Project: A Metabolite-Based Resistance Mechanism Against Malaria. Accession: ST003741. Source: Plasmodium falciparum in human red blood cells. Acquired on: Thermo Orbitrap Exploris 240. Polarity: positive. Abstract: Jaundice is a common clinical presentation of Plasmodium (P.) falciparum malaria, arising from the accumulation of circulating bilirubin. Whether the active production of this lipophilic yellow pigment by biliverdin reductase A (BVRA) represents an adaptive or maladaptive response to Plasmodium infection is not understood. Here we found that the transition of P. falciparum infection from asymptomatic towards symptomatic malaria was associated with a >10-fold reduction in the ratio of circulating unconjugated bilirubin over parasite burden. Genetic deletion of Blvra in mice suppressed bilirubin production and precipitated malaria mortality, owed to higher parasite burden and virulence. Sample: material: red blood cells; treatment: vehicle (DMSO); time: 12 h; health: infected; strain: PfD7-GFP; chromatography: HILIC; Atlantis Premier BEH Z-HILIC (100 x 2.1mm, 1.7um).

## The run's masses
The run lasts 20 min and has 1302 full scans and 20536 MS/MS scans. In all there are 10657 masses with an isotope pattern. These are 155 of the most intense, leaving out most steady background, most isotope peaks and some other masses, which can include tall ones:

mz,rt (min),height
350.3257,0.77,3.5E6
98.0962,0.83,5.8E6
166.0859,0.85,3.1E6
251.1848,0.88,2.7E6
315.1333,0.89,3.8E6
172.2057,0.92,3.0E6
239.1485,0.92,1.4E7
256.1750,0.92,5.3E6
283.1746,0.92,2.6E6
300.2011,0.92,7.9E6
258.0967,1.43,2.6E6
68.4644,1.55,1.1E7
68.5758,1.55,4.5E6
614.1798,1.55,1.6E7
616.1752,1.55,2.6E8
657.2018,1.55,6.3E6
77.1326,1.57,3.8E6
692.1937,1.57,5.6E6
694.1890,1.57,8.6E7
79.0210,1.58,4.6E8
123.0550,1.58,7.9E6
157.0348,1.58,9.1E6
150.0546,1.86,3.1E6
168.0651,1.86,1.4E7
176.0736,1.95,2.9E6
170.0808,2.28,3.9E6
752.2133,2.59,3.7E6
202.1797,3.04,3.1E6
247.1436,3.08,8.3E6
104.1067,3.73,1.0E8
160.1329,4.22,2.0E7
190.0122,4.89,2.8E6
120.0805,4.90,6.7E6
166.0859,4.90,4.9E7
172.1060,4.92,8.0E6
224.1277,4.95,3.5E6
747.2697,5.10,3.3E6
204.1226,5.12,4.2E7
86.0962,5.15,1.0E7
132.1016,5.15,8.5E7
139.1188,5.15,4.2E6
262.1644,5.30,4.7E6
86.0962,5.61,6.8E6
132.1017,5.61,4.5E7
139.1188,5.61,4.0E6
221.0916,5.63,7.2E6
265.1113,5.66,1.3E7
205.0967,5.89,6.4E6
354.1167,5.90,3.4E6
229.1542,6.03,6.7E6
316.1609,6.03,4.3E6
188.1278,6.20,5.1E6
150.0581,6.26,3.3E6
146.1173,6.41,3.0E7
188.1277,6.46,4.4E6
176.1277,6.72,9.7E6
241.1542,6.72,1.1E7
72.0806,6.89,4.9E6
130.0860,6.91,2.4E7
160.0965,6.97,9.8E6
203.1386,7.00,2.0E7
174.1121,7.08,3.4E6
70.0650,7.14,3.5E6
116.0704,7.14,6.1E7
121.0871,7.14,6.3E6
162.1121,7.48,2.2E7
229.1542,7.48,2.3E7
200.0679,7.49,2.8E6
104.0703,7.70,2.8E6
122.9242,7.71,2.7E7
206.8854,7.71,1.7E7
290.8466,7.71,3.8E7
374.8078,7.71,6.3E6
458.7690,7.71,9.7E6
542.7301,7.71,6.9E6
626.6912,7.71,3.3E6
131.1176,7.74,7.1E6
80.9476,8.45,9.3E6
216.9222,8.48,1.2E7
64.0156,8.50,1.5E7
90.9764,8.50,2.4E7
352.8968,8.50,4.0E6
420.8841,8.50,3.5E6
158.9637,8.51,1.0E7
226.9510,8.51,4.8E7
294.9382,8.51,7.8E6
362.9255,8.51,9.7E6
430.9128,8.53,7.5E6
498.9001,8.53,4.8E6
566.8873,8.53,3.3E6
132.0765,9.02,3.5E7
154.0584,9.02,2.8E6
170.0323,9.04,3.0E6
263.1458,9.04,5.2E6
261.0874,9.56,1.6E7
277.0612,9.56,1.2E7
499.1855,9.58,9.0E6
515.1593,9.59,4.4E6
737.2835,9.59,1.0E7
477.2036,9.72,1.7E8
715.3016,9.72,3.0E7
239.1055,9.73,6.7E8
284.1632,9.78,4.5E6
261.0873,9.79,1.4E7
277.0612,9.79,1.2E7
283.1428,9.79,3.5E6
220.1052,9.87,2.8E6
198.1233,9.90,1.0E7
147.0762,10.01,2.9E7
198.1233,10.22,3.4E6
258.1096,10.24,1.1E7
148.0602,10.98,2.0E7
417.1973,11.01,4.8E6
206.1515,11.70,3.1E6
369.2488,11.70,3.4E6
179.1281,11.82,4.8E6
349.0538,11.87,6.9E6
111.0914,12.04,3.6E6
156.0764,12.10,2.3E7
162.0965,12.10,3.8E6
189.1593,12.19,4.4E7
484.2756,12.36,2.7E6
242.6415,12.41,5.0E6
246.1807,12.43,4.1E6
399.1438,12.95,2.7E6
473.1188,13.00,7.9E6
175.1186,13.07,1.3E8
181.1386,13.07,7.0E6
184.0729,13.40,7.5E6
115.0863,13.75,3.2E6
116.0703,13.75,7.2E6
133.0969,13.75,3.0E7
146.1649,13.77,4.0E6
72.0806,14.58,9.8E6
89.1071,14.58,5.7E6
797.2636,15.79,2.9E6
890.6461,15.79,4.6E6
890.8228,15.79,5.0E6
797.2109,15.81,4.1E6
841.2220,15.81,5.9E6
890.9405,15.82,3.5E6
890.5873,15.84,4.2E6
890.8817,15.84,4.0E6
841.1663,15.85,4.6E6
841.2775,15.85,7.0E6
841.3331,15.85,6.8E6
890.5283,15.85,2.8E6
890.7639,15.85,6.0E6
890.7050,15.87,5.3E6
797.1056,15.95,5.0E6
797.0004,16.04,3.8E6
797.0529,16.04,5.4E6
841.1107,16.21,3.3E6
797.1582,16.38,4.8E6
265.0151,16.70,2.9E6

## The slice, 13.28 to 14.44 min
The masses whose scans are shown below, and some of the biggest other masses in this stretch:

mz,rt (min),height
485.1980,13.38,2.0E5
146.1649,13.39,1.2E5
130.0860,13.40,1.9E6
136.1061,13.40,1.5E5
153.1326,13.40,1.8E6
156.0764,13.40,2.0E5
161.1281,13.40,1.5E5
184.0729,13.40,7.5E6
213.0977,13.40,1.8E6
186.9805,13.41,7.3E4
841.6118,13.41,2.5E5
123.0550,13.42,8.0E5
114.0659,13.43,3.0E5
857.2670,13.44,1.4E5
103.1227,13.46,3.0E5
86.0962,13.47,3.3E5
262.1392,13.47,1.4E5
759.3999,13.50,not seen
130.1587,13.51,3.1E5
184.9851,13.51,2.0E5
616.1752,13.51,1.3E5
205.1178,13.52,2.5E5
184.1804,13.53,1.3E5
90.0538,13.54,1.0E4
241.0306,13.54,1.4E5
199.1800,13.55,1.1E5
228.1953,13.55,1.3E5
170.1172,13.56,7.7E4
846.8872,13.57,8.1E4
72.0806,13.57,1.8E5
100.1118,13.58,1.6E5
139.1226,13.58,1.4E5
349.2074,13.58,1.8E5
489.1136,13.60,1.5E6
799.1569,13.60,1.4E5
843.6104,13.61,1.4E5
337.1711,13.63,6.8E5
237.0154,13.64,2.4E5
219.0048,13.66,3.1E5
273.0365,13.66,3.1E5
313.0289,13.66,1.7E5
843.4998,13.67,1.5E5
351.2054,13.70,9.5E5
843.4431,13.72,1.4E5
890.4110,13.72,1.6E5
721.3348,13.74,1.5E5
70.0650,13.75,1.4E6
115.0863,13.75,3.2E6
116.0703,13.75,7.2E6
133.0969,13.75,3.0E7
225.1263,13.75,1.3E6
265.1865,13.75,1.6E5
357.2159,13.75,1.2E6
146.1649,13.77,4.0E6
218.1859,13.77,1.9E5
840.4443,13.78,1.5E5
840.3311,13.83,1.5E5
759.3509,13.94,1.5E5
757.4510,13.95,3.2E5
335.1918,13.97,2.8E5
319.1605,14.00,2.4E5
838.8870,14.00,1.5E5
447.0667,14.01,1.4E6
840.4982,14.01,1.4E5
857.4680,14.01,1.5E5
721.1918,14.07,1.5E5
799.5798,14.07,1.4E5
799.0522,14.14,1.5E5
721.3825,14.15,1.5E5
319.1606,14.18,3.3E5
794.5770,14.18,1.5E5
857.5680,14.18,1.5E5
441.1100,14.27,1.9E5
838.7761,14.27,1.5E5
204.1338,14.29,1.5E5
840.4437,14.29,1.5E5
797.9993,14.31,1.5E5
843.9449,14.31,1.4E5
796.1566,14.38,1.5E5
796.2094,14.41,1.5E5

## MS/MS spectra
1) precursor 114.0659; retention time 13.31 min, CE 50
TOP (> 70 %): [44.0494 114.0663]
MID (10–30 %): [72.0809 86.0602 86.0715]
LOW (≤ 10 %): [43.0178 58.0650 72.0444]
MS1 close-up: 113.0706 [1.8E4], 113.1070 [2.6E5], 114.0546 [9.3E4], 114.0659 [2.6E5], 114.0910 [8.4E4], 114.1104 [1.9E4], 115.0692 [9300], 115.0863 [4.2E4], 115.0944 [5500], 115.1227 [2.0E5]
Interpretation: Likely Creatinine, CN1CC(=O)NC1=N (C4H7N3O, [M+H]+). Likely class: Carboxylic acids and derivatives.
Ranked candidates for C4H7N3O [M+H]+: Creatinine, CN1CC(=O)NC1=N 0.87; something else 0.13
Annotated peaks: m/z 43.0178 C2H3O+; m/z 44.0494 C2H6N+; m/z 58.0650 C3H8N+; m/z 72.0444 C3H6NO+; m/z 86.0715 C3H8N3+; m/z 114.0663 C4H8N3O+ precursor

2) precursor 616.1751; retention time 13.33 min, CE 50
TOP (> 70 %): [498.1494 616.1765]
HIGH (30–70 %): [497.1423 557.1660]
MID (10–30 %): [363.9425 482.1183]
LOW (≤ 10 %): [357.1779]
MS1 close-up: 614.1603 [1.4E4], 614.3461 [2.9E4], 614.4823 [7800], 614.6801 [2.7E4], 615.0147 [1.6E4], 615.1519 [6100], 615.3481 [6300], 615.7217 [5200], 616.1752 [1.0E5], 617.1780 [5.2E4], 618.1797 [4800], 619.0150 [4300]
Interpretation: Formula candidates: C24H36NNaO14P+, score 0.20. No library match.

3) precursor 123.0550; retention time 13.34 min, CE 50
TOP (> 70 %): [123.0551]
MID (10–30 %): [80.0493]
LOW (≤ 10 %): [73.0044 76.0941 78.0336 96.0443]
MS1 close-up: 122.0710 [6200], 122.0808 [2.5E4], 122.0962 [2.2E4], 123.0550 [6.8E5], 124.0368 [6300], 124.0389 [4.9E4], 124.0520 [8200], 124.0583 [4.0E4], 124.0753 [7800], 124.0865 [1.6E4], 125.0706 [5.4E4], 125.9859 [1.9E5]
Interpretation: Likely Nicotinamide, NC(=O)c1cccnc1 (C6H6N2O, [M+H]+). Likely class: Pyridines and derivatives.
Ranked candidates for C6H6N2O [M+H]+: Nicotinamide, NC(=O)c1cccnc1 0.70; something else 0.30
Annotated peaks: m/z 78.0336 C5H4N+; m/z 80.0493 C5H6N+; m/z 96.0443 C5H6NO+; m/z 123.0551 C6H7N2O+ precursor

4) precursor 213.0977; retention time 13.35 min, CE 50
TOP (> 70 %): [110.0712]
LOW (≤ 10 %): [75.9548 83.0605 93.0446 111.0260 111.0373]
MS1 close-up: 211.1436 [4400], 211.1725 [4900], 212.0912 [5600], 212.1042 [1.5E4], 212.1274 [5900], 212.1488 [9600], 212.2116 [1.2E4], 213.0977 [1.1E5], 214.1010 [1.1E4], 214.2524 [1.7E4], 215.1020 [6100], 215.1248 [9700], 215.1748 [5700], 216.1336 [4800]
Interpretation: Tentatively Histidylglycine, NC(Cc1c[nH]cn1)C(=O)NCC(=O)O or a related isomer (C8H12N4O3, [M+H]+). Likely class: Carboxylic acids and derivatives.
Annotated peaks: m/z 83.0605 C4H7N2+; m/z 93.0446 C5H5N2+; m/z 110.0712 C5H8N3+

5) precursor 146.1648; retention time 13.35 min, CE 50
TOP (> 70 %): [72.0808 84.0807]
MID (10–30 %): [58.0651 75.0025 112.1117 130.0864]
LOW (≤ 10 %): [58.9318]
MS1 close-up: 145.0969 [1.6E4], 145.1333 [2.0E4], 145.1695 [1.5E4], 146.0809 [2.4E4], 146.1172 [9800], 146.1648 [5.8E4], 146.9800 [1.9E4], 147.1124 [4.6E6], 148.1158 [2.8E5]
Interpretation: The ion is C7H20N3+. Some main peaks are unassigned, so the spectrum may be mixed.

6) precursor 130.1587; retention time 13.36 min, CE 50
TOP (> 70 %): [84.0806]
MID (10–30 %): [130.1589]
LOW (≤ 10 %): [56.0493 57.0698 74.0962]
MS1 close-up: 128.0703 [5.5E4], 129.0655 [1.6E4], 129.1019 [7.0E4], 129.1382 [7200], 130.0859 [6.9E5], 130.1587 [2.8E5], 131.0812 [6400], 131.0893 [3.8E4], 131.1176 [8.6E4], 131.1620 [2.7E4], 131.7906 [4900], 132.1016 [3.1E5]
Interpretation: Best ion formula, uncertain: C8H20N+. Some main peaks are unassigned, so the spectrum may be mixed. The spectrum may be mixed.

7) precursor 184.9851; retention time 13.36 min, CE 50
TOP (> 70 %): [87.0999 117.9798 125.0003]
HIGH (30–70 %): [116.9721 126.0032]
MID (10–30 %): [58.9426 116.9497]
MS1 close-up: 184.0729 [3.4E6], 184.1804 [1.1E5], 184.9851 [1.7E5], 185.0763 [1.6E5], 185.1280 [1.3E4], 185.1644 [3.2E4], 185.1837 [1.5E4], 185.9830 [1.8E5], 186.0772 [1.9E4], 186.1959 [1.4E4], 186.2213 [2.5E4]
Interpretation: Reads as inorganic or metal-containing ion. A better scan would help confirm this. The spectrum may be mixed.

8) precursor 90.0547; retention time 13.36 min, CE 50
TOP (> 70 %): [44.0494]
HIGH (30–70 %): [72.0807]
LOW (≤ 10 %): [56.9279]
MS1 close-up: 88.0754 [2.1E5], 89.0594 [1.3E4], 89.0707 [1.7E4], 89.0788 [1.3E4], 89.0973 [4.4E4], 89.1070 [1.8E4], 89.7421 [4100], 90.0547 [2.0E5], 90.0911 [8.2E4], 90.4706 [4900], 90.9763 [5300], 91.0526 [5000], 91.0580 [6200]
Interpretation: Likely formula C3H7NO2 ([M+H]+, ion C3H8NO2+).
Ranked candidates for C3H7NO2 [M+H]+: Sarcosine, CNCC(=O)O 0.14; something else 0.86
Annotated peaks: m/z 44.0494 C2H6N+

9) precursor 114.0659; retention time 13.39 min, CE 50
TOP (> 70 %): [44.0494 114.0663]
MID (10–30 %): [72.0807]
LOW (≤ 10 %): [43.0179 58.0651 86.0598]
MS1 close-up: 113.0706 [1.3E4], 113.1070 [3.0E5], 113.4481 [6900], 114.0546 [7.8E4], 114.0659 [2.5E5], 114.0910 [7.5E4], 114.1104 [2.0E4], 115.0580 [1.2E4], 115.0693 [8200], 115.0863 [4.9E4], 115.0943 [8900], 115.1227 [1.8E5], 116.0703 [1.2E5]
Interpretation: Likely Creatinine, CN1CC(=O)NC1=N (C4H7N3O, [M+H]+). Likely class: Carboxylic acids and derivatives.
Ranked candidates for C4H7N3O [M+H]+: Creatinine, CN1CC(=O)NC1=N 0.87; something else 0.13
Annotated peaks: m/z 43.0179 C2H3O+; m/z 44.0494 C2H6N+; m/z 58.0651 C3H8N+; m/z 114.0663 C4H8N3O+ precursor

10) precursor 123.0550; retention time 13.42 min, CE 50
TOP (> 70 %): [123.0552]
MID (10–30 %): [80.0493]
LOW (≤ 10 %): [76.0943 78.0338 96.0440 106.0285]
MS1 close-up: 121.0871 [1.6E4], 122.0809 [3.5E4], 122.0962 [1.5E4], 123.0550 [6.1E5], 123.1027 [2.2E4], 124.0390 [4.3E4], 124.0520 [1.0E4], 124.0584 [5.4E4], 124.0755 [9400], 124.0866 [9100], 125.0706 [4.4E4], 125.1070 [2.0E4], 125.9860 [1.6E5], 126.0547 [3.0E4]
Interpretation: Likely Nicotinamide, NC(=O)c1cccnc1 (C6H6N2O, [M+H]+).
Ranked candidates for C6H6N2O [M+H]+: Nicotinamide, NC(=O)c1cccnc1 0.71; something else 0.29
Annotated peaks: m/z 78.0338 C5H4N+; m/z 80.0493 C5H6N+; m/z 96.0440 C5H6NO+; m/z 106.0285 C6H4NO+; m/z 123.0552 C6H7N2O+ precursor

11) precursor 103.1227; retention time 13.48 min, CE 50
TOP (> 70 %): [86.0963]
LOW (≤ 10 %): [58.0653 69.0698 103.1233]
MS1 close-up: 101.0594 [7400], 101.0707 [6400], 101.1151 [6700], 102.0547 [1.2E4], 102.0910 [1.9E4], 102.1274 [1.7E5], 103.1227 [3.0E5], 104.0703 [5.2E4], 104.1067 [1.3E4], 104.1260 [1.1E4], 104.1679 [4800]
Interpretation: Likely Cadaverine, NCCCCCN (C5H14N2, [M+H]+). Likely class: Organonitrogen compounds.
Ranked candidates for C5H14N2 [M+H]+: Cadaverine, NCCCCCN 0.75; something else 0.25
Annotated peaks: m/z 58.0653 C3H8N+; m/z 86.0963 C5H12N+; m/z 103.1233 C5H15N2+ precursor

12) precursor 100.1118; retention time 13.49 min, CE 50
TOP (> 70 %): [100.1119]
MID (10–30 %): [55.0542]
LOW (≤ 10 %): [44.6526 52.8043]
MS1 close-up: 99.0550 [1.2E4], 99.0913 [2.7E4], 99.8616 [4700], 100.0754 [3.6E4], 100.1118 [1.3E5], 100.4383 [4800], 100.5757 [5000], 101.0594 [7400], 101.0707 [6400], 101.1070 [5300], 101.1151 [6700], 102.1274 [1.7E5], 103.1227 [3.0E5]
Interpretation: The ion is C6H14N+. A better scan would help confirm this.
Annotated peaks: m/z 55.0542 C4H7+; m/z 100.1119 C6H14N+ precursor

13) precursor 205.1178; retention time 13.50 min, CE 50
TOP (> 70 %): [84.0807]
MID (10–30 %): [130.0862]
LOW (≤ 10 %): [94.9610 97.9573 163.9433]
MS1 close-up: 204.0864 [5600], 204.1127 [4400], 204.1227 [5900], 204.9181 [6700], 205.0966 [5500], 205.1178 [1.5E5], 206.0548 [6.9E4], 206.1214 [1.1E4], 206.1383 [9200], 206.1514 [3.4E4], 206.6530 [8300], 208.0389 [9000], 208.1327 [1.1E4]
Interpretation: Likely formula C8H16N2O4 ([M+H]+, ion C8H17N2O4+). Likely class: Carboxylic acids and derivatives.
Ranked candidates for C8H16N2O4 [M+H]+: CML - carboxymethyl lysine, NC(CCCCNCC(=O)O)C(=O)O 0.48; something else 0.52
Annotated peaks: m/z 84.0807 C5H10N+; m/z 130.0862 C6H12NO2+

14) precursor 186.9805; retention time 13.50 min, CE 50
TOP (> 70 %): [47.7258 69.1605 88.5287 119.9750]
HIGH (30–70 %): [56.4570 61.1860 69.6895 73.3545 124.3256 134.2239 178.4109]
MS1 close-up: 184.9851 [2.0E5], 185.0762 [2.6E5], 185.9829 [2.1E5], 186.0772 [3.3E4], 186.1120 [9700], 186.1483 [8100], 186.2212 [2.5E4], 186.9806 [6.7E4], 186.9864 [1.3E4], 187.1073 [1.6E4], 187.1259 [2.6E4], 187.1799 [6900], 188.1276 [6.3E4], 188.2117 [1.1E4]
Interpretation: Reads as inorganic or metal-containing ion. A better scan would help confirm this. The spectrum may be mixed.

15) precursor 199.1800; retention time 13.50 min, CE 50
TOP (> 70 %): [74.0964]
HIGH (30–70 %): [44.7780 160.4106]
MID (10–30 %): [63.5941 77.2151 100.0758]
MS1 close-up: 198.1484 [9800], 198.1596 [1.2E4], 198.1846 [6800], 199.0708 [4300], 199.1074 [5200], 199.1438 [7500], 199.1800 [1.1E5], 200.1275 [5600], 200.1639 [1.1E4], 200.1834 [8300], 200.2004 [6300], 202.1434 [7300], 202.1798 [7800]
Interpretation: Likely formula C11H22N2O ([M+H]+, ion C11H23N2O+). Likely class: Organic carbonic acids and derivatives.
Ranked candidates for C11H22N2O [M+H]+: 3-cyclohexyl-1,1-diethylurea, CCN(CC)C(=O)NC1CCCCC1 0.22; something else 0.78
Annotated peaks: m/z 74.0964 C4H12N+; m/z 100.0758 C5H10NO+

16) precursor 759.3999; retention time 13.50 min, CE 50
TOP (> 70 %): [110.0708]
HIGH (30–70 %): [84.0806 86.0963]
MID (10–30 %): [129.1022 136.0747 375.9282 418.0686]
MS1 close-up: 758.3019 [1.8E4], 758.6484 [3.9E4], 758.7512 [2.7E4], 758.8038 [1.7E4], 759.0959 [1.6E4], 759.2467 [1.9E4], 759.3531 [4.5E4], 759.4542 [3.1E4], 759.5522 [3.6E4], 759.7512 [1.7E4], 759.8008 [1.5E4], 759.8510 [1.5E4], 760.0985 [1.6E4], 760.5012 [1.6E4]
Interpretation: Fragments with one fitting formula: 129.1022 C6H13N2O+, 110.0708 C5H8N3+, 86.0963 C5H12N+, 84.0806 C5H10N+. Commonly read as 110.0708 (histidine immonium), 86.0963 (leucine or isoleucine immonium), 84.0806 (lysine or pipecolate immonium), though other structures fit. No confident formula. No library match.

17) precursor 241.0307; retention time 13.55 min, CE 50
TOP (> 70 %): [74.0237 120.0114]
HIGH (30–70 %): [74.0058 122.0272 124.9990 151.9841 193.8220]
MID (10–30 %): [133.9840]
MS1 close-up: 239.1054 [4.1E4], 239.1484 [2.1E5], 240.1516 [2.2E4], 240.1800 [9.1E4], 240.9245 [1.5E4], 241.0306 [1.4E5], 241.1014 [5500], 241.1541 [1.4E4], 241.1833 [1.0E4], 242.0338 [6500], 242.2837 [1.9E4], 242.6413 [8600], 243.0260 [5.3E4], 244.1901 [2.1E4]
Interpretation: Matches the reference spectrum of Cystine. Formula C6H12N2O4S2, ion [M+H]+, structure NC(CSSCC(N)C(=O)O)C(=O)O. No standard was run, so an isomer is possible.
Annotated peaks: m/z 74.0058 C2H4NS+; m/z 74.0237 C2H4NO2+; m/z 120.0114 C3H6NO2S+; m/z 122.0272 C3H8NO2S+; m/z 151.9841 C3H6NO2S2+

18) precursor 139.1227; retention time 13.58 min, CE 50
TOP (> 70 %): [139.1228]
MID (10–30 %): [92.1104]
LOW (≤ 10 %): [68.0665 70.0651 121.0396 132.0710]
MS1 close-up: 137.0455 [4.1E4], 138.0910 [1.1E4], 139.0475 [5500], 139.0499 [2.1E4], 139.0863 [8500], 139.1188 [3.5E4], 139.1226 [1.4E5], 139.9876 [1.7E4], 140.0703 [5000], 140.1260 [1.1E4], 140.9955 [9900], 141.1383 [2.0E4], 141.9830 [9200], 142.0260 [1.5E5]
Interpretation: Best ion formula, uncertain: C8H15N2+.

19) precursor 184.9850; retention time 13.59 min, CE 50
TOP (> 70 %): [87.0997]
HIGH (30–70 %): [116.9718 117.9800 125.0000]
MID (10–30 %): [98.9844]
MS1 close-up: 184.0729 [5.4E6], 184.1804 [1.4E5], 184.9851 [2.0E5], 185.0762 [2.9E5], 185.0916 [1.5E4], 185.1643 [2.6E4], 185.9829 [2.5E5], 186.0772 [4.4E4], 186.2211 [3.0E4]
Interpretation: Reads as inorganic or metal-containing ion. A better scan would help confirm this. The spectrum may be mixed.

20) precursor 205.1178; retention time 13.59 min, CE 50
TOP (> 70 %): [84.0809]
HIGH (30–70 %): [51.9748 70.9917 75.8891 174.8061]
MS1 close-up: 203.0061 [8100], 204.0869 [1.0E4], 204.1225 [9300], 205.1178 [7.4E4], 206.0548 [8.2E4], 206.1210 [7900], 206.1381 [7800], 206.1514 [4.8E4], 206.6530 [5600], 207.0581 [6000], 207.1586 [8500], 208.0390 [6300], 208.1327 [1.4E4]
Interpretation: Best ion formula, uncertain: C8H17N2O4+. Some main peaks are unassigned, so the spectrum may be mixed.

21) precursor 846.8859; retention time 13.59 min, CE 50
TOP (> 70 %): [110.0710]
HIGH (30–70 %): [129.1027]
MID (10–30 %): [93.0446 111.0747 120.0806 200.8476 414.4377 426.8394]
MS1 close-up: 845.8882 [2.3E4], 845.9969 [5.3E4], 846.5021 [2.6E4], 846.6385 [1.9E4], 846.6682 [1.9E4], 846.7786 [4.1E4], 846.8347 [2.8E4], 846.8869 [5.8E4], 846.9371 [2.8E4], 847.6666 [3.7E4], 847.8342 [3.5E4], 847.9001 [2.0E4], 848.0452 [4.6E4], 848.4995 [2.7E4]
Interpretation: Fragments with one fitting formula: 120.0806 C8H10N+, 110.0710 C5H8N3+, 93.0446 C5H5N2+. Commonly read as 120.0806 (phenylalanine immonium), 110.0710 (histidine immonium), though other structures fit. No confident formula. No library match. The spectrum may be mixed.

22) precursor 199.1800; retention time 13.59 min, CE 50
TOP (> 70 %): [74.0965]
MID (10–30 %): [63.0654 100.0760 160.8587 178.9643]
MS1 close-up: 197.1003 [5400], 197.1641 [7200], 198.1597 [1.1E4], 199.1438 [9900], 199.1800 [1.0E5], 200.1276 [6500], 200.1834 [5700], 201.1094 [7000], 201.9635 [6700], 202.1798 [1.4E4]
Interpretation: Likely formula C11H22N2O ([M+H]+, ion C11H23N2O+). Likely class: Organic carbonic acids and derivatives.
Ranked candidates for C11H22N2O [M+H]+: 3-cyclohexyl-1,1-diethylurea, CCN(CC)C(=O)NC1CCCCC1 0.37; something else 0.63
Annotated peaks: m/z 74.0965 C4H12N+; m/z 100.0760 C5H10NO+

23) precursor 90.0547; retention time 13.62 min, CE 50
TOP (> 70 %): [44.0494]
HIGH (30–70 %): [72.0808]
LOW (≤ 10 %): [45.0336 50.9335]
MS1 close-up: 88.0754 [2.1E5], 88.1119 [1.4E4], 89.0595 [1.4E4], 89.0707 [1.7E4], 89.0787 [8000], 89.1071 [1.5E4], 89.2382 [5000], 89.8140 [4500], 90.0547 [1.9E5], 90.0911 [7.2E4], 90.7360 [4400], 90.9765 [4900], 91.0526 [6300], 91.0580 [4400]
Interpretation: [M+H]+ of C3H7NO2; best candidate, uncertain: Alanine, CC(N)C(=O)O. Likely class: Carboxylic acids and derivatives.
Ranked candidates for C3H7NO2 [M+H]+: Alanine, CC(N)C(=O)O 0.50; Sarcosine, CNCC(=O)O 0.13; something else 0.37
Annotated peaks: m/z 44.0494 C2H6N+; m/z 45.0336 C2H5O+

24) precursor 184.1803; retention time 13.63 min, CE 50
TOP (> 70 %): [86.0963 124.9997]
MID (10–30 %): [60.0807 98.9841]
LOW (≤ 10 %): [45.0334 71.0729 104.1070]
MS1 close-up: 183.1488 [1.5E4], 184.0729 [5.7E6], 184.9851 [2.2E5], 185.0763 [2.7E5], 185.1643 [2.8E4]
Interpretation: Best ion formula, uncertain: C10H22N3+. The spectrum may be mixed.
Annotated peaks: m/z 60.0807 C3H10N+; m/z 86.0963 C5H12N+

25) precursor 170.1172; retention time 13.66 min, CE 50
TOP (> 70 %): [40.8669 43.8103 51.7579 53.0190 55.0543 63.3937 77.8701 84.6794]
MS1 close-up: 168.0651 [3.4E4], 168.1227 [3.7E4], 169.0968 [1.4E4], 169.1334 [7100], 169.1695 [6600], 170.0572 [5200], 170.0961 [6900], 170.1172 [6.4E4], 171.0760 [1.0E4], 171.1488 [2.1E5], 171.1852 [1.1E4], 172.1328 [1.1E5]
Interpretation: The ion is C9H16NO2+. Some main peaks are unassigned, so the spectrum may be mixed.

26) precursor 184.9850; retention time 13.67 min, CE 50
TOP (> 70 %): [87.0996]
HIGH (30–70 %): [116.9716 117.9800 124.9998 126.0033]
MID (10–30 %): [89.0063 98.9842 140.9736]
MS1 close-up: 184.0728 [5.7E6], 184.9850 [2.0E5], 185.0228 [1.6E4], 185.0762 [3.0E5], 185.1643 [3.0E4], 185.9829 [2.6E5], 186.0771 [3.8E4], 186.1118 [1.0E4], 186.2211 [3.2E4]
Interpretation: Reads as inorganic or metal-containing ion. A better scan would help confirm this. The spectrum may be mixed.

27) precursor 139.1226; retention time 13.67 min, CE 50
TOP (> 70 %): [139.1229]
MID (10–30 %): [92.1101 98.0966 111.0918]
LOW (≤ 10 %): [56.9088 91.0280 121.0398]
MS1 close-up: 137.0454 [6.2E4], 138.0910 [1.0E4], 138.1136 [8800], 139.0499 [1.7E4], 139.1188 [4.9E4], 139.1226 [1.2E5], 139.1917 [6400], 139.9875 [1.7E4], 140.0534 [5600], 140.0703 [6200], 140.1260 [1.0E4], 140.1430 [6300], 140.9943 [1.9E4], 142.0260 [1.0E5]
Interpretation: The ion is C8H15N2+.

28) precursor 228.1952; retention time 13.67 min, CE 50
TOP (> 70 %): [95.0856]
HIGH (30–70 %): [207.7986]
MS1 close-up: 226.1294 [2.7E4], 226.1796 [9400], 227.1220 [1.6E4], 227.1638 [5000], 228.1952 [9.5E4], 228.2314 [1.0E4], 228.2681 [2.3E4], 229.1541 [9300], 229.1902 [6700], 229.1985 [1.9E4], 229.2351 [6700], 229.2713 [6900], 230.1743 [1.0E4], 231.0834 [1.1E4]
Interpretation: The ion is C13H26NO2+. A better scan would help confirm this.
Annotated peaks: m/z 95.0856 C7H11+

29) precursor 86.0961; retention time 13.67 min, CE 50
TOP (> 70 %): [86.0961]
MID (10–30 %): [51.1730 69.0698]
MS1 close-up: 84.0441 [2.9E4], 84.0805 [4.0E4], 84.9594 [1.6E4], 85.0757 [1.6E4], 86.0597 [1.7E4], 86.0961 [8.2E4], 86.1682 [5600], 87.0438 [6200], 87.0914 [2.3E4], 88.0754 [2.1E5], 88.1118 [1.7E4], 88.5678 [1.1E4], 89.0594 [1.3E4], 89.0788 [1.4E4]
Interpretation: Comes out with scan 11, and the two masses fit one molecule, C5H14N2, as [M+H]+ there and [M+H-NH3]+ here. So this ion is probably C5H12N+.

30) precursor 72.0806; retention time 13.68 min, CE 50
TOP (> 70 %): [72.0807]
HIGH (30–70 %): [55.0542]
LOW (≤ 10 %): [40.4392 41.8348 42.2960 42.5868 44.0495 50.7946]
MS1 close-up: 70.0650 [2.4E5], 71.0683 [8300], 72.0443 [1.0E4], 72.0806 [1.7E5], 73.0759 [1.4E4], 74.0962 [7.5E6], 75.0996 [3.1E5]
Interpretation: Likely formula C4H9N ([M+H]+, ion C4H10N+).
Ranked candidates: Pyrrolidine, C1CCNC1 as [M+H]+ 0.22; 1-aminobutan-2-ol, CCC(O)CN as [M+H-H2O]+ 0.03; something else 0.75
Annotated peaks: m/z 44.0495 C2H6N+; m/z 55.0542 C4H7+; m/z 72.0807 C4H10N+ precursor

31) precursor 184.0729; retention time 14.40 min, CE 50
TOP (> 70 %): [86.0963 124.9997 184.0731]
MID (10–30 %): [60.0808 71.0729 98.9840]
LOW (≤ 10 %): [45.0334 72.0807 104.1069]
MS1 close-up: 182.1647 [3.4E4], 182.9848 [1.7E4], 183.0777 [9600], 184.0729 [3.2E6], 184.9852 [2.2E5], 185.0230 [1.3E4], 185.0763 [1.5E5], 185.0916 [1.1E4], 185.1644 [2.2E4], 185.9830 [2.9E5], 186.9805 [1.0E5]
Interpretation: The ion is C5H15NO4P+.
Annotated peaks: m/z 45.0334 C2H5O+; m/z 60.0808 C3H10N+; m/z 86.0963 C5H12N+; m/z 98.9840 H4O4P+; m/z 104.1069 C5H14NO+; m/z 124.9997 C2H6O4P+; m/z 184.0731 C5H15NO4P+ precursor

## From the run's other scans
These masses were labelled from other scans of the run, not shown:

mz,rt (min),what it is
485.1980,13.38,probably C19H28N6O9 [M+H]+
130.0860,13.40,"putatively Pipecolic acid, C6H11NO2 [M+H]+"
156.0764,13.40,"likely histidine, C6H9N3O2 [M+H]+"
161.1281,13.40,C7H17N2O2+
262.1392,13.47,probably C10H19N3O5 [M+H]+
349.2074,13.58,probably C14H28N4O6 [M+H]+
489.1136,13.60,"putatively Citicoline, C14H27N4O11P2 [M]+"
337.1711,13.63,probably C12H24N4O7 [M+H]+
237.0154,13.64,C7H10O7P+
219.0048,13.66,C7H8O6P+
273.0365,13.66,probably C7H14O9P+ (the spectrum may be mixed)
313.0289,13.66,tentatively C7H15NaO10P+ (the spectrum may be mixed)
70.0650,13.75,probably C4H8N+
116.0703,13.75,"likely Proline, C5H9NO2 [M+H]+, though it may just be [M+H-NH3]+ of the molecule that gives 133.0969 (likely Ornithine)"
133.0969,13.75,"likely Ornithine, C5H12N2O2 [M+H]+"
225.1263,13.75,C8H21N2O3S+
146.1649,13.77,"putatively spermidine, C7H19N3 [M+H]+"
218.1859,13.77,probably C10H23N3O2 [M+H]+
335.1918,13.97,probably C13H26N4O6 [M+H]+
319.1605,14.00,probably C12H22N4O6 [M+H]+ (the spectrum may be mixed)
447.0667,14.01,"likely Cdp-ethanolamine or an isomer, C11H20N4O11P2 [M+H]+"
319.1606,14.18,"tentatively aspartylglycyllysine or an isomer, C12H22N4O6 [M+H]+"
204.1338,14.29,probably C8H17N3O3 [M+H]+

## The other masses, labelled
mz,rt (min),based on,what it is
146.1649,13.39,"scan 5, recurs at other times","probably C7H20N3+ (the spectrum may be mixed) (perhaps background, or a peak's tail)"
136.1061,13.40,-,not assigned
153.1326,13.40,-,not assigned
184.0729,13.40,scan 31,C5H15NO4P+
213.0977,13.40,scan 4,"tentatively Histidylglycine or an isomer, C8H12N4O3 [M+H]+"
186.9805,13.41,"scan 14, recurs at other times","probably an inorganic or metal-containing ion (perhaps background, or a peak's tail)"
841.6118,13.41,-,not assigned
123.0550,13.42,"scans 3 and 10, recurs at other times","likely Nicotinamide, C6H6N2O [M+H]+ (perhaps background, or a peak's tail)"
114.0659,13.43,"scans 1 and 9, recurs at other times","likely Creatinine, C4H7N3O [M+H]+ (perhaps background, or a peak's tail)"
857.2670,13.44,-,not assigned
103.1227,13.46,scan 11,"likely Cadaverine, C5H14N2 [M+H]+"
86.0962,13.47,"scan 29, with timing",probably [M+H-NH3]+ of the molecule that gives 103.1227 (likely Cadaverine)
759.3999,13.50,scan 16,not assigned
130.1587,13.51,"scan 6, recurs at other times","tentatively C8H20N+ (the spectrum may be mixed) (perhaps background, or a peak's tail)"
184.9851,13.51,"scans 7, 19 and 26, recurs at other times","probably an inorganic or metal-containing ion (perhaps background, or a peak's tail)"
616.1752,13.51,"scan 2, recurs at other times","not assigned (perhaps background, or a peak's tail)"
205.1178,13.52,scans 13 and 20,probably C8H16N2O4 [M+H]+
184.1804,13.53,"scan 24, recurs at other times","tentatively C10H22N3+ (the spectrum may be mixed) (perhaps background, or a peak's tail)"
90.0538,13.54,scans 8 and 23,"tentatively Alanine, C3H7NO2 [M+H]+"
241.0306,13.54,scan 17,"putatively Cystine, C6H12N2O4S2 [M+H]+"
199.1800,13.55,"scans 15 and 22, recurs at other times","probably C11H22N2O [M+H]+ (perhaps background, or a peak's tail)"
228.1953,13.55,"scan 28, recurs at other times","probably C13H26NO2+ (perhaps background, or a peak's tail)"
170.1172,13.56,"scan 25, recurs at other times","probably C9H16NO2+ (the spectrum may be mixed) (perhaps background, or a peak's tail)"
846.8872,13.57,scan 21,not assigned
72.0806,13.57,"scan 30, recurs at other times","probably C4H9N [M+H]+ (perhaps background, or a peak's tail)"
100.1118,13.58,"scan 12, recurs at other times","probably C6H14N+ (perhaps background, or a peak's tail)"
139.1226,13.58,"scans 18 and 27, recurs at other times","tentatively C8H15N2+ (perhaps background, or a peak's tail)"
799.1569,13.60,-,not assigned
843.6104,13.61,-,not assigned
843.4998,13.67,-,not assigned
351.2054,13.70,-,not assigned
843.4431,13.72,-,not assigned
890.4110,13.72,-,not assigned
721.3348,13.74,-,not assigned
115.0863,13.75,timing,probably [M+H-H2O]+ of the molecule that gives 133.0969 (likely Ornithine)
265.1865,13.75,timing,probably [2M+H]+ of the molecule that gives 133.0969 (likely Ornithine)
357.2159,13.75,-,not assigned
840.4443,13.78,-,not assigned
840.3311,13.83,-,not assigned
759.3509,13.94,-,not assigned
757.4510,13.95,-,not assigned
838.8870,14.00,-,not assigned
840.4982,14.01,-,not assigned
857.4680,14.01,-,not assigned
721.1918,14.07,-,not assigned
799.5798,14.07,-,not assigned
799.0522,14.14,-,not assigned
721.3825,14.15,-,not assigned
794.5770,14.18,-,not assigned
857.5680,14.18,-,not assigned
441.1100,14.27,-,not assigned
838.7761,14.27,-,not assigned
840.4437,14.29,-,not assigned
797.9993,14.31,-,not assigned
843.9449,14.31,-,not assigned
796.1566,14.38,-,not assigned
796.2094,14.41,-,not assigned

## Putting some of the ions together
- At 13.46 min, 2 masses probably come from one molecule, likely Cadaverine (C5H14N2): 103.1227 [M+H]+ and 86.0962 [M+H-NH3]+.
- At 13.75 min, 3 masses probably come from one molecule, likely Ornithine (C5H12N2O2): 133.0969 [M+H]+, 115.0863 [M+H-H2O]+ and 265.1865 [2M+H]+.